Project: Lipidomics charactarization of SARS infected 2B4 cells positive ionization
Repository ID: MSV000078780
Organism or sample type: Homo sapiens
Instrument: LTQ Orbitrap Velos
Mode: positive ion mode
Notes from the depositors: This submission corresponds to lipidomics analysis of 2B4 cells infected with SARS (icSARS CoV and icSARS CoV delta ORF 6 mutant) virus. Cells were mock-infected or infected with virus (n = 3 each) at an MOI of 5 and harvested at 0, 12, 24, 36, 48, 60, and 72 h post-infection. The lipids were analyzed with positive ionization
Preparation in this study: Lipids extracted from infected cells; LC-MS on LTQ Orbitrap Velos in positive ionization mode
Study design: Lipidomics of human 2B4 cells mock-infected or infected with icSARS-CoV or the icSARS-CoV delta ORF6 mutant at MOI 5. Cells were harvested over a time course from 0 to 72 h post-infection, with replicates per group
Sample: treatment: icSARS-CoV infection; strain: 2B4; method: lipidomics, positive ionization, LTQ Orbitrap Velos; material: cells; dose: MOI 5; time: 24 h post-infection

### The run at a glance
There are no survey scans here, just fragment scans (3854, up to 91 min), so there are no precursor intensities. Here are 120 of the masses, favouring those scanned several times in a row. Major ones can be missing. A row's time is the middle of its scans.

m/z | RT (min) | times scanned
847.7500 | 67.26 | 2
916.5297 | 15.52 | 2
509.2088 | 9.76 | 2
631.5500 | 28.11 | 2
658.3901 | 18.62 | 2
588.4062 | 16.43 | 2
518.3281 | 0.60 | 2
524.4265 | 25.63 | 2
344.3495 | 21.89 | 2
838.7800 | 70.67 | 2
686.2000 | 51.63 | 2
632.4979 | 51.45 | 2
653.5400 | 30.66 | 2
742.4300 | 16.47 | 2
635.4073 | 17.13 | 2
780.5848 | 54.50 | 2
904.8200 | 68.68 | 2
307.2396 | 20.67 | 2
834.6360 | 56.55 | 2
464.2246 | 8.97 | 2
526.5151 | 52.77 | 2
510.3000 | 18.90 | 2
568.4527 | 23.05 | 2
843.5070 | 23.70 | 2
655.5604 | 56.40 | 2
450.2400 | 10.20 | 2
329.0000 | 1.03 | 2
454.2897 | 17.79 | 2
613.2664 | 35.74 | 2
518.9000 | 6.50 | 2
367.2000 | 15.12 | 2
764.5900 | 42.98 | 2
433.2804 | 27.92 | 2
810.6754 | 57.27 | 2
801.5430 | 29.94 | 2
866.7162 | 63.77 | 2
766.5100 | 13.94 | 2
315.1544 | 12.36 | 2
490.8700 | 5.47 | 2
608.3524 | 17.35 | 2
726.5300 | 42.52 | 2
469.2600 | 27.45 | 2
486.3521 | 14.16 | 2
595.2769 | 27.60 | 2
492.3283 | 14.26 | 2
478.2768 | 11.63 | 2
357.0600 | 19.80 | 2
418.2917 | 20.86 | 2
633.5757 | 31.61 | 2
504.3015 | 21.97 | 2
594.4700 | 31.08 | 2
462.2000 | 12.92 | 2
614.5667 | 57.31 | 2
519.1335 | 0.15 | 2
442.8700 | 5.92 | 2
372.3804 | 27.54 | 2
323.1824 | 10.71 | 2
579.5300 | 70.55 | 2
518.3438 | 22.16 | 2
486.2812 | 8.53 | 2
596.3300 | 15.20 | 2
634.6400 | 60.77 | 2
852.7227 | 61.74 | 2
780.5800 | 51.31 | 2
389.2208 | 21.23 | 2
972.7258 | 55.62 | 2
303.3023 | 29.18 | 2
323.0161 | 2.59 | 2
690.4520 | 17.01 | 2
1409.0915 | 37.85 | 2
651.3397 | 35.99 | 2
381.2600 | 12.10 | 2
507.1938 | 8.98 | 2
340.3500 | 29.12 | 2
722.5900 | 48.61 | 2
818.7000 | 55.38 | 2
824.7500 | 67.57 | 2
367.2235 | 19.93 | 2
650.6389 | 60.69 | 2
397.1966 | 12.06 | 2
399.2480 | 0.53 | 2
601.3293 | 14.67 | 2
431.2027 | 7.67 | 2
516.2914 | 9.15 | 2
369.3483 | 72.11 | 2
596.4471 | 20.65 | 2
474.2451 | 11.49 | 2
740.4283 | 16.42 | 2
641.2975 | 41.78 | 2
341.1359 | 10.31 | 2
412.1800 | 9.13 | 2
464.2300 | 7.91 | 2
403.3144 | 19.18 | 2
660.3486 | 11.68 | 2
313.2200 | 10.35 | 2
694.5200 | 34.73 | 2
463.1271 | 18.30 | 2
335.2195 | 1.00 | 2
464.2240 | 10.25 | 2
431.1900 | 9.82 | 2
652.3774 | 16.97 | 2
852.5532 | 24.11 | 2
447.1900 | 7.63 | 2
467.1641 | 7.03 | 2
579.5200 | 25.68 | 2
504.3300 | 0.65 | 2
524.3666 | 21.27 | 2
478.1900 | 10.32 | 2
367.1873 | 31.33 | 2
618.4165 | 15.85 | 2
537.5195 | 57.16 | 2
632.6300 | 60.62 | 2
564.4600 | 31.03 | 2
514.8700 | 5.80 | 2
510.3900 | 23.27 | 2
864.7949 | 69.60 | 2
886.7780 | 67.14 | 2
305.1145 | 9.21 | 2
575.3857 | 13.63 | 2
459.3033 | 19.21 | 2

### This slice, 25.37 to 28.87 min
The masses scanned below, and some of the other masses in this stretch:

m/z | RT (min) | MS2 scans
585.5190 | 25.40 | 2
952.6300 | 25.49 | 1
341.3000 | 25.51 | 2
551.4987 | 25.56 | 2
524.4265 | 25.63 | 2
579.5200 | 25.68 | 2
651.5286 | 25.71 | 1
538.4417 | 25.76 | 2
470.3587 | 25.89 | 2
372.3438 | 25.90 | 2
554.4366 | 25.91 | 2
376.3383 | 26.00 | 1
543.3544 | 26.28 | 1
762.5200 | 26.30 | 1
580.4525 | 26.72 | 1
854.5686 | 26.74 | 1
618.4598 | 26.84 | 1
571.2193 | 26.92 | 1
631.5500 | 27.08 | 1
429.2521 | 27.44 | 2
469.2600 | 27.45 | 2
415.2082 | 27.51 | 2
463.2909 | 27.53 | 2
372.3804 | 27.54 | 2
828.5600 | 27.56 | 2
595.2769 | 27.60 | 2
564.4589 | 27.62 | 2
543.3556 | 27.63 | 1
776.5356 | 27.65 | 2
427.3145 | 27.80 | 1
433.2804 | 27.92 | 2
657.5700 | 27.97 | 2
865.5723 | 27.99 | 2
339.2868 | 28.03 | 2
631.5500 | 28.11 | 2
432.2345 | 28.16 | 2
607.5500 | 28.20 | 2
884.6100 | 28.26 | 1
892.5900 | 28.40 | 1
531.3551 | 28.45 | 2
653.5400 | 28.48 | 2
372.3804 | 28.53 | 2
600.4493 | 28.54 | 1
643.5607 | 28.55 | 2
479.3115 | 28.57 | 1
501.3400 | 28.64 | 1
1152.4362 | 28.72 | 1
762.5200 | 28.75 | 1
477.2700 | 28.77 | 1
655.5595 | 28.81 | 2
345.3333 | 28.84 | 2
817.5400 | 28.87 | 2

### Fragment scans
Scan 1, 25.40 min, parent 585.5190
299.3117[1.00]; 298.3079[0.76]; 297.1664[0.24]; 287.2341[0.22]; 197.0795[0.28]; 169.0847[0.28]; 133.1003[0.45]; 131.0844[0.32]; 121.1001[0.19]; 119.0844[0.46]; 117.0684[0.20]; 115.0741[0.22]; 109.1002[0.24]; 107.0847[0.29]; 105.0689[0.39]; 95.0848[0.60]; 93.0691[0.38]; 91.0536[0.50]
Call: Fragments with one fitting formula: 133.1003 C10H13+, 131.0844 C10H11+, 121.1001 C9H13+, 119.0844 C9H11+, 117.0684 C9H9+, 109.1002 C8H13+, 107.0847 C8H11+, 105.0689 C8H9+, 95.0848 C7H11+, 93.0691 C7H9+, 91.0536 C7H7+. Commonly read as 91.0536 (benzyl or tropylium), though other structures fit. No confident formula. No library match.

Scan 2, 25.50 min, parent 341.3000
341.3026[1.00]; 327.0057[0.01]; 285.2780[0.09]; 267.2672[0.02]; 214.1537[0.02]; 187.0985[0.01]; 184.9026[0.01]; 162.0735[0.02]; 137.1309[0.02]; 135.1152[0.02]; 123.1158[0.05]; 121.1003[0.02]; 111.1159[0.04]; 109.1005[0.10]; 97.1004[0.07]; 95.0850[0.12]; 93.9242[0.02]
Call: Ion formula probably C21H41O3+. Estimated probability 0.80.
Peak assignments:
m/z 341.3026 C21H41O3+ precursor
m/z 267.2672 C18H35O+ loss of C3H6O2
m/z 137.1309 C10H17+
m/z 135.1152 C10H15+
m/z 123.1158 C9H15+
m/z 121.1003 C9H13+
m/z 111.1159 C8H15+
m/z 109.1005 C8H13+
m/z 97.1004 C7H13+
m/z 95.0850 C7H11+

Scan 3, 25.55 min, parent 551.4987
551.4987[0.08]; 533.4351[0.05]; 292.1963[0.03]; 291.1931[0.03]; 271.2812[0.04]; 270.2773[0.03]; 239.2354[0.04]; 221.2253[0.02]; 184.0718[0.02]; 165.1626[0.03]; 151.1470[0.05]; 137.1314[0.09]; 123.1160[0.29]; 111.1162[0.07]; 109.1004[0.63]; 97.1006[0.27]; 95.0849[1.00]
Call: The ion is C35H67O4+. Estimated probability 1.00. Class: Glycerolipids.
Peak assignments:
m/z 551.4987 C35H67O4+ precursor
m/z 239.2354 C16H31O+
m/z 151.1470 C11H19+
m/z 137.1314 C10H17+
m/z 123.1160 C9H15+
m/z 111.1162 C8H15+
m/z 109.1004 C8H13+
m/z 97.1006 C7H13+
m/z 95.0849 C7H11+

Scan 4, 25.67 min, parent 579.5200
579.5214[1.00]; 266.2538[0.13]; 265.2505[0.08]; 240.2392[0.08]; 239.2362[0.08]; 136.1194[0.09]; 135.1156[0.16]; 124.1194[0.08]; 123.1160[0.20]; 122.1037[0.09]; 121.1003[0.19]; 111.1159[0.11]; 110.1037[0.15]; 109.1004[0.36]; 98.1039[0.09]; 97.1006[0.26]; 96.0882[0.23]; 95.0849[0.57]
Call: Fragments with one fitting formula: 135.1156 C10H15+, 123.1160 C9H15+, 121.1003 C9H13+, 111.1159 C8H15+, 109.1004 C8H13+, 97.1006 C7H13+, 95.0849 C7H11+. No confident formula. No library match.

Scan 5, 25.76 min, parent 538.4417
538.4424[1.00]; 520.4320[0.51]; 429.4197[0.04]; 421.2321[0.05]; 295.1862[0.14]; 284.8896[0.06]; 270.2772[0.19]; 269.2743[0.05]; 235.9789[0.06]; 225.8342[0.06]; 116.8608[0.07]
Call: Ion formula probably C32H60NO5+. Estimated probability 0.65.
Peak assignments:
m/z 538.4424 C32H60NO5+ precursor
m/z 520.4320 C32H58NO4+ loss of H2O
m/z 270.2772 C17H36NO+

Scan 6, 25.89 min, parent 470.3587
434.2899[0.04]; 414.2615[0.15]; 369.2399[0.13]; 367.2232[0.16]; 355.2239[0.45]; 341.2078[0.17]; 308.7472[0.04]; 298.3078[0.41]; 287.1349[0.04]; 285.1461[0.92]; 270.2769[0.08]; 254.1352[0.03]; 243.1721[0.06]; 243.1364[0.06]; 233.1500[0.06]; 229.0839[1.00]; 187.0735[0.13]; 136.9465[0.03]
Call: The ion is C30H48NO3+. This scan alone may not settle the call. Estimated probability 0.95.
Peak assignments:
m/z 369.2399 C24H33O3+
m/z 355.2239 C23H31O3+
m/z 341.2078 C22H29O3+
m/z 298.3078 C19H40NO+
m/z 285.1461 C18H21O3+
m/z 270.2769 C17H36NO+
m/z 243.1721 C17H23O+
m/z 243.1364 C16H19O2+
m/z 229.0839 C14H13O3+
m/z 187.0735 C12H11O2+

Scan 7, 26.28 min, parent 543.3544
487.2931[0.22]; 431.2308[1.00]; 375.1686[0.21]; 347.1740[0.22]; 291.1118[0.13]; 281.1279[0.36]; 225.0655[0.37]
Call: C33H52O4P+; most likely C33H51O4P as [M+H]+. No structure assigned. Estimated probability 0.87.
Peak assignments:
m/z 487.2931 C29H44O4P+ loss of C4H8
m/z 431.2308 C25H36O4P+
m/z 375.1686 C21H28O4P+
m/z 347.1740 C20H28O3P+
m/z 291.1118 C16H20O3P+
m/z 281.1279 C15H22O3P+
m/z 225.0655 C11H14O3P+

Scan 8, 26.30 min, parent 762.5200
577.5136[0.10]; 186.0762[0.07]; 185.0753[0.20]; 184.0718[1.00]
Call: Ion formula probably C40H77NO10P+. This scan alone may not settle the call. Estimated probability 0.70.
Peak assignments:
m/z 577.5136 C37H69O4+
m/z 184.0718 C5H15NO4P+

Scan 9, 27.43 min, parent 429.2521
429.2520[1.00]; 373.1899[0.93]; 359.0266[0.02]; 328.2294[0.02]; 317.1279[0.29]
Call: Losses from the precursor: C4H8 to 373.1899. Formula candidates: C26H38O3P+ 0.24. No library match.

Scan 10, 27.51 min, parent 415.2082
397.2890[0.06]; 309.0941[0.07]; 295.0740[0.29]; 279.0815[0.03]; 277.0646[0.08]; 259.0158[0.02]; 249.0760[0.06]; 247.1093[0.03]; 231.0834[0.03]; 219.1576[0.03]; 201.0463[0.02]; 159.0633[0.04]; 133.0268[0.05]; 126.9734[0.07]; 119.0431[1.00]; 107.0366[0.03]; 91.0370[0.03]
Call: The ion is C24H31O6+. This scan alone may not settle the call. Much of the strong signal is not assigned to this ion.

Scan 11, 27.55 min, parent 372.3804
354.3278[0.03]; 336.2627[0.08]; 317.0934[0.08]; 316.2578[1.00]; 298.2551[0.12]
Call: Ion formula probably C23H50NO2+. Much of the strong signal is not assigned to this ion.

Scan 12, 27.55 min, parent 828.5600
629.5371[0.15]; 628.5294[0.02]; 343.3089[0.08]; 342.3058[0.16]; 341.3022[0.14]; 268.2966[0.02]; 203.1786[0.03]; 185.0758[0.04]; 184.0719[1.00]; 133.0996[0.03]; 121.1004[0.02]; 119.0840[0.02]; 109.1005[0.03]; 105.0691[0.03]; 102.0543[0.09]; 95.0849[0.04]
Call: Tentatively the lipid PS 39:4 (C45H80NO10P, [M+H]+). What was isolated is the M+2 isotope of that ion. Estimated probability 0.57.

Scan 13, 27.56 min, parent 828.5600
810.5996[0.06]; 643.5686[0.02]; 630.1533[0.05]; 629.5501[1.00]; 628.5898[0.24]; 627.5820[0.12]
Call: Tentatively the lipid PS 39:4 (C45H80NO10P, [M+H]+). What was isolated is the M+2 isotope of that ion. Estimated probability 0.67.

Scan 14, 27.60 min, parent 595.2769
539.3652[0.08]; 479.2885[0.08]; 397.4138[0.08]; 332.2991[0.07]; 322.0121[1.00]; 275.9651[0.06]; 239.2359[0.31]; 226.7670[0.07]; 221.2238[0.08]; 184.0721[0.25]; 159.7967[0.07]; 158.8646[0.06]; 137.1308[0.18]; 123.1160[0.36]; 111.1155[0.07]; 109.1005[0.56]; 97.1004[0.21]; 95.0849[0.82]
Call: Fragments with one fitting formula: 137.1308 C10H17+, 123.1160 C9H15+, 111.1155 C8H15+, 109.1005 C8H13+, 97.1004 C7H13+, 95.0849 C7H11+. No confident formula. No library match.

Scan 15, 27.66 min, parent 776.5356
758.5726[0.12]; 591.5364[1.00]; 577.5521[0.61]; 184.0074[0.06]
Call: The ion is C41H79NO10P+. This scan alone may not settle the call.

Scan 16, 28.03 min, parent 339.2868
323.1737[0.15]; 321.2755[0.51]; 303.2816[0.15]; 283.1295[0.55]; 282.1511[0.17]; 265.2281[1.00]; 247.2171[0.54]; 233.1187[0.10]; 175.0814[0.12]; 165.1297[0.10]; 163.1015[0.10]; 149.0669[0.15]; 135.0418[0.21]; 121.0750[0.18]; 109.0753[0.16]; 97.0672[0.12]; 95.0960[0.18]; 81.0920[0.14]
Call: The ion is C21H39O3+. This scan alone may not settle the call. Much of the strong signal is not assigned to this ion.

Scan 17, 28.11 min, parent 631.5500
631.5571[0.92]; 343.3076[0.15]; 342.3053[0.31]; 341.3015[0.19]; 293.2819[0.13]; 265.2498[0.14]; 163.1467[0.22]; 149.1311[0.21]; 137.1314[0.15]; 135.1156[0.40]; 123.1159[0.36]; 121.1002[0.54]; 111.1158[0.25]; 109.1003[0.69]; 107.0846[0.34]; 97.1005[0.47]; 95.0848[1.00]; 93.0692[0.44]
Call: Fragments with one fitting formula: 163.1467 C12H19+, 149.1311 C11H17+, 137.1314 C10H17+, 135.1156 C10H15+, 123.1159 C9H15+, 121.1002 C9H13+, 111.1158 C8H15+, 109.1003 C8H13+, 107.0846 C8H11+, 97.1005 C7H13+, 95.0848 C7H11+, 93.0692 C7H9+. Formula candidates: C43H71N2O+ 0.11. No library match.

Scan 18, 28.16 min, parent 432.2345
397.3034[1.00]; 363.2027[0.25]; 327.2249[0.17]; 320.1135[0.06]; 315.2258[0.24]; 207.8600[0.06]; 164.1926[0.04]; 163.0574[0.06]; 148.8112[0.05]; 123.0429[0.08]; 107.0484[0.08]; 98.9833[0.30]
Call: Ion formula probably C24H34NO6+. This scan alone may not settle the call. Much of the strong signal is not assigned to this ion.

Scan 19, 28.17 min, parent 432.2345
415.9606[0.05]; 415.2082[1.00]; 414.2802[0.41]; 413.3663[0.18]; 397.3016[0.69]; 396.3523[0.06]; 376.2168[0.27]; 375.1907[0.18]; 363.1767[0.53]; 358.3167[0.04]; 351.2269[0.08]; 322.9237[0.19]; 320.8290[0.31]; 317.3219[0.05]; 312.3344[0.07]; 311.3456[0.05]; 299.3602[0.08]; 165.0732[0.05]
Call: Ion formula probably C24H34NO6+.

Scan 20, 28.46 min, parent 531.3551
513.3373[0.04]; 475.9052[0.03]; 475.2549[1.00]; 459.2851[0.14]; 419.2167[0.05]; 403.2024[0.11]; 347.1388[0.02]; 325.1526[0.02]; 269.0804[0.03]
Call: Ion formula probably C32H52O4P+. This scan alone may not settle the call. Much of the strong signal is not assigned to this ion.

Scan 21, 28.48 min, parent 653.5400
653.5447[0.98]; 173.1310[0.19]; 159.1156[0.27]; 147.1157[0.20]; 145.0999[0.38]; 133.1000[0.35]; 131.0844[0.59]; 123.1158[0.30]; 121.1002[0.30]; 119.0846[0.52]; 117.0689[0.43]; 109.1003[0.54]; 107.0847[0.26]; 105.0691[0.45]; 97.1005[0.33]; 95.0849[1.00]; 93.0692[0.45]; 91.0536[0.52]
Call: Fragments with one fitting formula: 173.1310 C13H17+, 159.1156 C12H15+, 147.1157 C11H15+, 145.0999 C11H13+, 133.1000 C10H13+, 131.0844 C10H11+, 123.1158 C9H15+, 121.1002 C9H13+, 119.0846 C9H11+, 117.0689 C9H9+, 109.1003 C8H13+, 107.0847 C8H11+, 105.0691 C8H9+, 97.1005 C7H13+, 95.0849 C7H11+, 93.0692 C7H9+, 91.0536 C7H7+. Commonly read as 91.0536 (benzyl or tropylium), though other structures fit. Formula candidates: C38H73N2O6+ 0.33. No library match.

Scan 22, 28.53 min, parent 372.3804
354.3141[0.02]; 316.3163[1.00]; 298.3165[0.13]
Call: The ion is C23H50NO2+. This scan alone may not settle the call. Much of the strong signal is not assigned to this ion.

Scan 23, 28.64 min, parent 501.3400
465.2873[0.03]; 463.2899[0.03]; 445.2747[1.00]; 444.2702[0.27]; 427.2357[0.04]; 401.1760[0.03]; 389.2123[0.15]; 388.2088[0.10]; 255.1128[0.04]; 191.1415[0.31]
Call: Formula candidates: C27H49O8+ 0.09. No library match.

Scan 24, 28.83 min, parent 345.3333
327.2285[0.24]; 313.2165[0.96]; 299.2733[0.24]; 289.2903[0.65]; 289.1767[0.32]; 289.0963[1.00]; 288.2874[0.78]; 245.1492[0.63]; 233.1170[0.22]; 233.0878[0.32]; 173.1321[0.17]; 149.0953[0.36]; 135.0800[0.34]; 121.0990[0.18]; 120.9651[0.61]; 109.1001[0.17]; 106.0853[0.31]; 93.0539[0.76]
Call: Ion formula probably C21H45O3+.

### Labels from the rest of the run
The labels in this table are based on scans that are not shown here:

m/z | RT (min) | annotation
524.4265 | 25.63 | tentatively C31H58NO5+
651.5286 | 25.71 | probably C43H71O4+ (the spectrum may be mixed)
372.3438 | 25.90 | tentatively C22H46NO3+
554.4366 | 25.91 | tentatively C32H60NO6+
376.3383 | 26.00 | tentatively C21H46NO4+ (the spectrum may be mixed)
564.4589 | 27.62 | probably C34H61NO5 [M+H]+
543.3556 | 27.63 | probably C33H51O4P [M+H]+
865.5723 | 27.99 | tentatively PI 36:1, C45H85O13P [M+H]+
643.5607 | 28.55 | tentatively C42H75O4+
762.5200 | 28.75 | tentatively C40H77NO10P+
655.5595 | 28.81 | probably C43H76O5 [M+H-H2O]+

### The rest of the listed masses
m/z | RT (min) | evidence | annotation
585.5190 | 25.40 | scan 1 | not assigned
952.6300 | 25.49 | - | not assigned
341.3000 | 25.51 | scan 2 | tentatively C21H41O3+
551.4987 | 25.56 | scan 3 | C35H67O4+
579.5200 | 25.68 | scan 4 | not assigned
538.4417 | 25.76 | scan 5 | tentatively C32H60NO5+
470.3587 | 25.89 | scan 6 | probably C30H48NO3+
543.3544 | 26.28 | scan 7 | probably C33H51O4P [M+H]+
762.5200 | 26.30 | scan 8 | tentatively C40H77NO10P+
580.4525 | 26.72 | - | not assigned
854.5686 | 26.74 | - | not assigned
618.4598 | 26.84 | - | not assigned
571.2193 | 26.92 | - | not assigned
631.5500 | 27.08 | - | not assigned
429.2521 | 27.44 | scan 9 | not assigned
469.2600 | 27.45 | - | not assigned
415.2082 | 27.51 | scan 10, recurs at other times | probably C24H31O6+ (the spectrum may be mixed) (perhaps background, or a peak's tail)
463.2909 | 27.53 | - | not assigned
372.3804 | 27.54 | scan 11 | tentatively C23H50NO2+ (the spectrum may be mixed)
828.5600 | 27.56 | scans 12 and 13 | perhaps an isotope peak of C45H81NO10P+
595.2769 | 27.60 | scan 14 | not assigned
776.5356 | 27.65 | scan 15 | probably C41H79NO10P+
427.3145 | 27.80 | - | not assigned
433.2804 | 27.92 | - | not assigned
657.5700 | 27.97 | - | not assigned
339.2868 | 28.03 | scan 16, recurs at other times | probably C21H39O3+ (the spectrum may be mixed) (perhaps background, or a peak's tail)
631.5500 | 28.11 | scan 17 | not assigned
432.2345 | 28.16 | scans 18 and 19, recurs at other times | tentatively C24H34NO6+ (the spectrum may be mixed) (perhaps background, or a peak's tail)
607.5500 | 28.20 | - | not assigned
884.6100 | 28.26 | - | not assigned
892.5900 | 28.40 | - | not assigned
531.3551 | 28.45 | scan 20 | tentatively C32H52O4P+ (the spectrum may be mixed)
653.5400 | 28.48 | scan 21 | not assigned
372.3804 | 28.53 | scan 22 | probably C23H50NO2+ (the spectrum may be mixed)
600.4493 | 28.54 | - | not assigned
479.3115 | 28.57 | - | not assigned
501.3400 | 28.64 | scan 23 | not assigned
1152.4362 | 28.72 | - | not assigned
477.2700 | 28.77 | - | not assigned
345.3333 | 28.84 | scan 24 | tentatively C21H45O3+
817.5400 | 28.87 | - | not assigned